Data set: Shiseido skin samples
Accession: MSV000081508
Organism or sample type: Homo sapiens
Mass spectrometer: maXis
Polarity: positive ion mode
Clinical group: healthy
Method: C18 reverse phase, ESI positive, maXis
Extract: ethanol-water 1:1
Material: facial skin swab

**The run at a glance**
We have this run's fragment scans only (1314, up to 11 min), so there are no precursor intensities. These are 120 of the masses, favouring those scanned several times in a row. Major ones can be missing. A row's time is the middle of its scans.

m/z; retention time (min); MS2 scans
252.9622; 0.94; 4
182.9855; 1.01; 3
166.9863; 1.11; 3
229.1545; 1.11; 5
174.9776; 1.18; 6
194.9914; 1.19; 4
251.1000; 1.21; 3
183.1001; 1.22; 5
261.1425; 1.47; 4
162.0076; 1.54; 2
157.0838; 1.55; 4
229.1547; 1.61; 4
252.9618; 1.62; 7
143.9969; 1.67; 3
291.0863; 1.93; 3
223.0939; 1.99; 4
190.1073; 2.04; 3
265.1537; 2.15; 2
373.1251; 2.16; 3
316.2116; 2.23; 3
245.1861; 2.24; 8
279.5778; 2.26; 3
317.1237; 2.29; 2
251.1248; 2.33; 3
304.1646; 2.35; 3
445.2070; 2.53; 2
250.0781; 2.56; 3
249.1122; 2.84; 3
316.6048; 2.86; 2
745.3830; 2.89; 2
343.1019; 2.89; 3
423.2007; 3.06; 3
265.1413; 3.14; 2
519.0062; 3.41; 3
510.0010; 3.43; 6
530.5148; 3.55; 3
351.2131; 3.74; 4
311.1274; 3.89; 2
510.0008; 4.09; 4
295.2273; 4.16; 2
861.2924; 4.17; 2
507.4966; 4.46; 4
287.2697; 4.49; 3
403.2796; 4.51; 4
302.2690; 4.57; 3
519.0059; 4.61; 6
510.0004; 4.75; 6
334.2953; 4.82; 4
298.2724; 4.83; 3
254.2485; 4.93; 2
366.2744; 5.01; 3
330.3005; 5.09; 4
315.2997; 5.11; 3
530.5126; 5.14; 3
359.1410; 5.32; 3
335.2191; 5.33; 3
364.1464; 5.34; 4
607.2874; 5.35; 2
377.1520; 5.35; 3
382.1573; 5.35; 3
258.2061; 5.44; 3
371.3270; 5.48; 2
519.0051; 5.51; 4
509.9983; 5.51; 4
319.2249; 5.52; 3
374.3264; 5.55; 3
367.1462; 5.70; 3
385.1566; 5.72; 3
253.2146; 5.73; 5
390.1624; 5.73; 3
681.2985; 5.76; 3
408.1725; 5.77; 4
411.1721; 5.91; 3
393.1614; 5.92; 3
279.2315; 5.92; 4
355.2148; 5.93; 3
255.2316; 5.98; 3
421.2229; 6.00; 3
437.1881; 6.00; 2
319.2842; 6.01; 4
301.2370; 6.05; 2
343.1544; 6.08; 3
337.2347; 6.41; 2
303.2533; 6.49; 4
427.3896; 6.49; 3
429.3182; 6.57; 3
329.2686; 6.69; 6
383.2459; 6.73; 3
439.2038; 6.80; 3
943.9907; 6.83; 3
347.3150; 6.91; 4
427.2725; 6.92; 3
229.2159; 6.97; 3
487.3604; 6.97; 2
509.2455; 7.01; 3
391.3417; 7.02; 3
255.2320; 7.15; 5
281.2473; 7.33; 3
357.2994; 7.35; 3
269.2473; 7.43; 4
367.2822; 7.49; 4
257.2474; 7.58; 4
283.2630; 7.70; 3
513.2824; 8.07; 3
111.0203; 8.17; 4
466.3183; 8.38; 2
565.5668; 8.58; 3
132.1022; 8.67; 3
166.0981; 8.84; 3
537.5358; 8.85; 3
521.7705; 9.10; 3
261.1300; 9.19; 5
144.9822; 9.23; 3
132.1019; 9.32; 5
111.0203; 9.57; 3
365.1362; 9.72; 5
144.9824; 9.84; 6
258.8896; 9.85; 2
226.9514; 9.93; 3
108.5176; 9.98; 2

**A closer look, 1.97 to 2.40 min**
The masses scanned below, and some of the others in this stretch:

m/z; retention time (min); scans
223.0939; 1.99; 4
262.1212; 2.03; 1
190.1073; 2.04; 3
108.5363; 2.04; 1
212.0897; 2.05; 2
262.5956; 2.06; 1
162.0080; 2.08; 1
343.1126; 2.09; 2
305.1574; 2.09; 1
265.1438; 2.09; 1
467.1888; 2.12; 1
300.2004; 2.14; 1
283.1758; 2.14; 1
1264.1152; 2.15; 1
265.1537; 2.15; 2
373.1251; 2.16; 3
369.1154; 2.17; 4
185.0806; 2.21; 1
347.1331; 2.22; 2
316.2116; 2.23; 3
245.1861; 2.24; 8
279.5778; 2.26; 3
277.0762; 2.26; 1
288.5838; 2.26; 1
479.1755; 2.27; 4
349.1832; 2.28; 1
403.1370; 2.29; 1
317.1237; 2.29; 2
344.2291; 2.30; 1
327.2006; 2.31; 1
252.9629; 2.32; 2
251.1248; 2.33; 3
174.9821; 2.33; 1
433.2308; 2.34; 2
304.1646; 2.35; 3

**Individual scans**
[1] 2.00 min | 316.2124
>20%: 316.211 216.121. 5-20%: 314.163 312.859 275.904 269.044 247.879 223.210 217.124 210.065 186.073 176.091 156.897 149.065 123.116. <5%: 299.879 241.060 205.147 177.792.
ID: Tentative composition C16H30NO5+. Much of the strong signal is not assigned to this ion.

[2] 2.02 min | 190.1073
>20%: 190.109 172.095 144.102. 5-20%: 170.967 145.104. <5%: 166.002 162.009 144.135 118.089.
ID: Composition C8H16NO4+; not identified further. A better scan would help confirm this.
Annotated peaks:
- 190.109 C8H16NO4+ precursor
- 144.102 C7H14NO2+ (loss of CH2O2)

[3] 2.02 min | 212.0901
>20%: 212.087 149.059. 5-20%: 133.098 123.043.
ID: Ion C8H15NNaO4+, likely [M+Na]+ of C8H15NO4; structure open. Another ion of the same compound would help confirm this.
Annotated peaks:
- 212.087 C8H15NNaO4+ precursor
- 149.059 C7H10NaO2+ (loss of CH5NO2)

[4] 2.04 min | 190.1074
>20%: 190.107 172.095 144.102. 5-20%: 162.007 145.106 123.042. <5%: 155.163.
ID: Appears at about the same time as scan 3, and the two masses fit one molecule, C8H15NO4, as [M+Na]+ there and [M+H]+ here. The ion is then C8H16NO4+.
Annotated peaks:
- 190.107 C8H16NO4+ precursor
- 172.095 C8H14NO3+ (loss of H2O)
- 144.102 C7H14NO2+ (loss of CH2O2)

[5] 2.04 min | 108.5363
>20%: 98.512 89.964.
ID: Likely inorganic or metal-containing ion. A better scan would help confirm this.

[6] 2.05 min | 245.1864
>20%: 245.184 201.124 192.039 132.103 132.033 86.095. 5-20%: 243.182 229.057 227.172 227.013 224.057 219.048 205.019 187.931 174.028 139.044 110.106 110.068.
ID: Tentative composition C12H25N2O3+.

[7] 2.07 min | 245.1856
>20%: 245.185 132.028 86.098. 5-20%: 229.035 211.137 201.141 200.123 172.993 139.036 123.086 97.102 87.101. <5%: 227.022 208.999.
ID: Ion C12H25N2O3+, likely [M+H]+ of C12H24N2O3; structure open. Likely class: Carboxylic acids and derivatives. A better scan would help confirm this.
Annotated peaks:
- 245.185 C12H25N2O3+ precursor
- 97.102 C7H13+
- 86.098 C5H12N+
Chance of each structure for C12H24N2O3 [M+H]+:
- 34% Leucylleucine, CC(C)CC(N)C(=O)NC(CC(C)C)C(=O)O
- 7% H-Leu-Ile-OH, CCC(C)C(NC(=O)C(N)CC(C)C)C(=O)O
- 3% H-Ile-Leu-OH, CCC(C)C(N)C(=O)NC(CC(C)C)C(=O)O
- 56% something else

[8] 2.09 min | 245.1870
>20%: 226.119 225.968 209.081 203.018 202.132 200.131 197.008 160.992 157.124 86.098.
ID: Composition C12H25N2O3+; not identified further. A better scan would help confirm this.

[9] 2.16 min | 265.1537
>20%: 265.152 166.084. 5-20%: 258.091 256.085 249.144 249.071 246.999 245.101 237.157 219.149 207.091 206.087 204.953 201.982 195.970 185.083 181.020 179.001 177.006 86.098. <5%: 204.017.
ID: Precursor loses CO to 237.157, CH2O2 to 219.149. By mass alone: 86.098 C5H12N+. Often a marker: 86.098 (leucine or isoleucine immonium); isomers are possible. No confident formula. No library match.

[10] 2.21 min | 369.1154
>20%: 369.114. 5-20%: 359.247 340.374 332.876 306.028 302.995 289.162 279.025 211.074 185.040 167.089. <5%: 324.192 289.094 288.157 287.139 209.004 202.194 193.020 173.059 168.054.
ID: Tentative composition C15H22NaO9+. Another ion of the same compound would help confirm this.

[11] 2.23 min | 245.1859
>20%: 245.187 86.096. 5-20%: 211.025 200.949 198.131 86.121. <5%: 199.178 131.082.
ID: Ion C12H25N2O3+, likely [M+H]+ of C12H24N2O3; structure open. Likely class: Carboxylic acids and derivatives.
Annotated peaks:
- 245.187 C12H25N2O3+ precursor
- 131.082 C5H11N2O2+
- 86.096 C5H12N+
Chance of each structure for C12H24N2O3 [M+H]+:
- 35% Leucylleucine, CC(C)CC(N)C(=O)NC(CC(C)C)C(=O)O
- 5% H-Leu-Ile-OH, CCC(C)C(NC(=O)C(N)CC(C)C)C(=O)O
- 3% 2-(2-aminohexanoylamino)-4-methylpentanoic acid, CCCCC(N)C(=O)NC(CC(C)C)C(=O)O
- 57% something else

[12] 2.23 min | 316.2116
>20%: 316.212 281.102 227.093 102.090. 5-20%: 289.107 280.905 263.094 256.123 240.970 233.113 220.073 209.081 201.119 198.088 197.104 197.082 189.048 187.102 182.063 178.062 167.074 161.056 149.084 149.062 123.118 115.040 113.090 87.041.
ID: Composition C16H30NO5+; not identified further. A better scan would help confirm this. Much of the strong signal is not assigned to this ion.

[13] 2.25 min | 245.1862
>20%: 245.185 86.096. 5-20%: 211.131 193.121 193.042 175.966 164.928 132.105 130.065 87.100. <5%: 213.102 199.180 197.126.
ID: Ion C12H25N2O3+, likely [M+H]+ of C12H24N2O3; structure open. Likely class: Carboxylic acids and derivatives. A better scan would help confirm this.
Annotated peaks:
- 245.185 C12H25N2O3+ precursor
- 199.180 C11H23N2O+ (loss of CH2O2)
- 130.065 C9H8N+
- 86.096 C5H12N+
Chance of each structure for C12H24N2O3 [M+H]+:
- 32% Leucylleucine, CC(C)CC(N)C(=O)NC(CC(C)C)C(=O)O
- 7% H-Leu-Ile-OH, CCC(C)C(NC(=O)C(N)CC(C)C)C(=O)O
- 4% H-Ile-Leu-OH, CCC(C)C(N)C(=O)NC(CC(C)C)C(=O)O
- 57% something else

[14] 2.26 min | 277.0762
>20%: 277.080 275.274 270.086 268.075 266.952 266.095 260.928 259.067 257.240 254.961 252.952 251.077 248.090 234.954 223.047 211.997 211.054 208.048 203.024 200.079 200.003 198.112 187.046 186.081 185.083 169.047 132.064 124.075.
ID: Precursor loses H2O to 259.067, 3 H2O to 223.047. By mass alone: 132.064 C5H10NO3+. No confident formula. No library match.

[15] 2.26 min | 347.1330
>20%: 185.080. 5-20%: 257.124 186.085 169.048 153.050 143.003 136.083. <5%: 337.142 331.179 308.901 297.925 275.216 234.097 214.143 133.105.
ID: Ion C15H23O9+, likely [M+H]+ of C15H22O9; structure open.
Annotated peaks:
- 185.080 C9H13O4+
- 169.048 C8H9O4+

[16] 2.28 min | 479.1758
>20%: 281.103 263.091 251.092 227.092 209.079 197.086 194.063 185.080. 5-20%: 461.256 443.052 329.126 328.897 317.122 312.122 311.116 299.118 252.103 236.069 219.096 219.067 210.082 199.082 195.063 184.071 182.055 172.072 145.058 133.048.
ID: [M+H]+ of C20H30O13; probably Kelampayoside A, COc1cc(OC2OC(COC3OCC(O)(CO)C3O)C(O)C(O)C2O)cc(OC)c1OC or a near isomer.
Annotated peaks:
- 329.126 C15H21O8+
- 317.122 C14H21O8+
- 311.116 C15H19O7+
- 281.103 C14H17O6+
- 263.091 C14H15O5+
- 251.092 C13H15O5+
- 227.092 C11H15O5+
- 219.067 C12H11O4+
- 209.079 C11H13O4+
- 199.082 C6H15O7+
- 185.080 C9H13O4+
- 133.048 C5H9O4+
Chance of each structure for C20H30O13 [M+H]+:
- 23% Kelampayoside A, COc1cc(OC2OC(COC3OCC(O)(CO)C3O)C(O)C(O)C2O)cc(OC)c1OC
- 3% COc1cc(OC2OC(COC3OCC(O)C(O)C3O)C(O)C(O)C2O)cc(OC)c1OC
- 74% something else

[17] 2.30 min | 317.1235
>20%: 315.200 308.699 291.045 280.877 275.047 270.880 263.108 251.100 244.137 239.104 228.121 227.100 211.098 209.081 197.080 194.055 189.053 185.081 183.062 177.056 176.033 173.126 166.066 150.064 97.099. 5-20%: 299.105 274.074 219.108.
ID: Composition C14H21O8+; not identified further. May be an in-source fragment. Much of the strong signal is not assigned to this ion.

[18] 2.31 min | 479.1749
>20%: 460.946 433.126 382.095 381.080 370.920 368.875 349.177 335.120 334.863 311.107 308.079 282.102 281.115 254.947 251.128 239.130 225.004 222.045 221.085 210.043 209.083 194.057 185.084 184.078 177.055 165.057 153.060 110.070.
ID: Composition C20H31O13+; not identified further. A better scan would help confirm this. Much of the strong signal is not assigned to this ion.

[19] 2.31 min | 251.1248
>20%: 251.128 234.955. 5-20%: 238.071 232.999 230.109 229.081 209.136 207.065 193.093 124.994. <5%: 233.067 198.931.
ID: Tentative composition C12H20NaO4+. A better scan would help confirm this.

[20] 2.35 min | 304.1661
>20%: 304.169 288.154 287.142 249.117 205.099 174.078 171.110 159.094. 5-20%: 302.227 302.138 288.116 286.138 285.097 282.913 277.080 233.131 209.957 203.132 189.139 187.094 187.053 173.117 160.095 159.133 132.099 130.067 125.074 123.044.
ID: Tentative composition C16H22N3O3+. A better scan would help confirm this.

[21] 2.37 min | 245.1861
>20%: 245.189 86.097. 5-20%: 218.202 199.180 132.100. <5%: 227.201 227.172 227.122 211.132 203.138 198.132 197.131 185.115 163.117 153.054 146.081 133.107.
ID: Ion C12H25N2O3+, likely [M+H]+ of C12H24N2O3; structure open. Likely class: Carboxylic acids and derivatives. A better scan would help confirm this.
Annotated peaks:
- 245.189 C12H25N2O3+ precursor
- 203.138 C9H19N2O3+ (loss of C3H6)
- 199.180 C11H23N2O+ (loss of CH2O2)
- 197.131 C10H17N2O2+
- 146.081 C6H12NO3+ (loss of C6H13N)
- 132.100 C6H14NO2+
- 86.097 C5H12N+
Chance of each structure for C12H24N2O3 [M+H]+:
- 25% Leucylleucine, CC(C)CC(N)C(=O)NC(CC(C)C)C(=O)O
- 5% H-Leu-Ile-OH, CCC(C)C(NC(=O)C(N)CC(C)C)C(=O)O
- 70% something else

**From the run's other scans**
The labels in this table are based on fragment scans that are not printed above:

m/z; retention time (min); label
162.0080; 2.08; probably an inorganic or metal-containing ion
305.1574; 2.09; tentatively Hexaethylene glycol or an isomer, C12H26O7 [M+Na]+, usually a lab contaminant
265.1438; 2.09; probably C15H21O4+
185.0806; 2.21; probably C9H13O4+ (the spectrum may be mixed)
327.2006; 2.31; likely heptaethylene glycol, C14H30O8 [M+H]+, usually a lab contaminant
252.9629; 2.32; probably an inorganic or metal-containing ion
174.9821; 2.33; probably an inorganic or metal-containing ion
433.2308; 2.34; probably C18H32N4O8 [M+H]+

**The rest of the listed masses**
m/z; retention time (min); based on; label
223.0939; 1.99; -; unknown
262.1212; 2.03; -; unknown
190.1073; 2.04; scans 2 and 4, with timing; probably [M+H]+ of the molecule that gives 212.0897 (C8H15NO4)
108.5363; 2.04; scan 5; probably an inorganic or metal-containing ion
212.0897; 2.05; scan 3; probably C8H15NO4 [M+Na]+
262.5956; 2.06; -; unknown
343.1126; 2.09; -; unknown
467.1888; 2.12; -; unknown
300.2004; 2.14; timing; probably [M+NH4]+ of the molecule that gives 305.1574 (tentatively Hexaethylene glycol or an isomer), usually a lab contaminant
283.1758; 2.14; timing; probably [M+H]+ of the molecule that gives 305.1574 (tentatively Hexaethylene glycol or an isomer), usually a lab contaminant
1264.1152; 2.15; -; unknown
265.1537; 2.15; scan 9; unknown
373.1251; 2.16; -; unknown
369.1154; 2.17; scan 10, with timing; probably [M+Na]+ of the molecule that gives 347.1331 (C15H22O9)
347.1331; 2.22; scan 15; probably C15H22O9 [M+H]+
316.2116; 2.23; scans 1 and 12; tentatively C16H30NO5+ (the spectrum may be mixed)
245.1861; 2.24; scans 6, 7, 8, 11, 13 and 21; probably C12H24N2O3 [M+H]+
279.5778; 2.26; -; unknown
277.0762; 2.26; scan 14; unknown
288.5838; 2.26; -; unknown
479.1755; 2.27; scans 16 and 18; likely Kelampayoside A or an isomer, C20H30O13 [M+H]+
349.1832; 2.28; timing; probably [M+Na]+ of the molecule that gives 327.2006 (likely heptaethylene glycol), usually a lab contaminant
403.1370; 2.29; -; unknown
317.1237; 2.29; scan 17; probably C14H21O8+ (the spectrum may be mixed)
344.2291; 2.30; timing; probably [M+NH4]+ of the molecule that gives 327.2006 (likely heptaethylene glycol), usually a lab contaminant
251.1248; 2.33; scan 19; tentatively C12H20NaO4+
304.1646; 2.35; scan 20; tentatively C16H22N3O3+

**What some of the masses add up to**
- At 2.05 min, 2 masses probably come from one molecule, C8H15NO4: 212.0897 [M+Na]+ and 190.1073 [M+H]+.
- At 2.09 min, 3 masses probably come from one molecule, tentatively Hexaethylene glycol or an isomer (C12H26O7), usually a lab contaminant: 305.1574 [M+Na]+, 283.1758 [M+H]+ and 300.2004 [M+NH4]+.
- At 2.22 min, 2 masses probably come from one molecule, C15H22O9: 347.1331 [M+H]+ and 369.1154 [M+Na]+.
- At 2.31 min, 3 masses probably come from one molecule, likely heptaethylene glycol (C14H30O8), usually a lab contaminant: 327.2006 [M+H]+, 349.1832 [M+Na]+ and 344.2291 [M+NH4]+.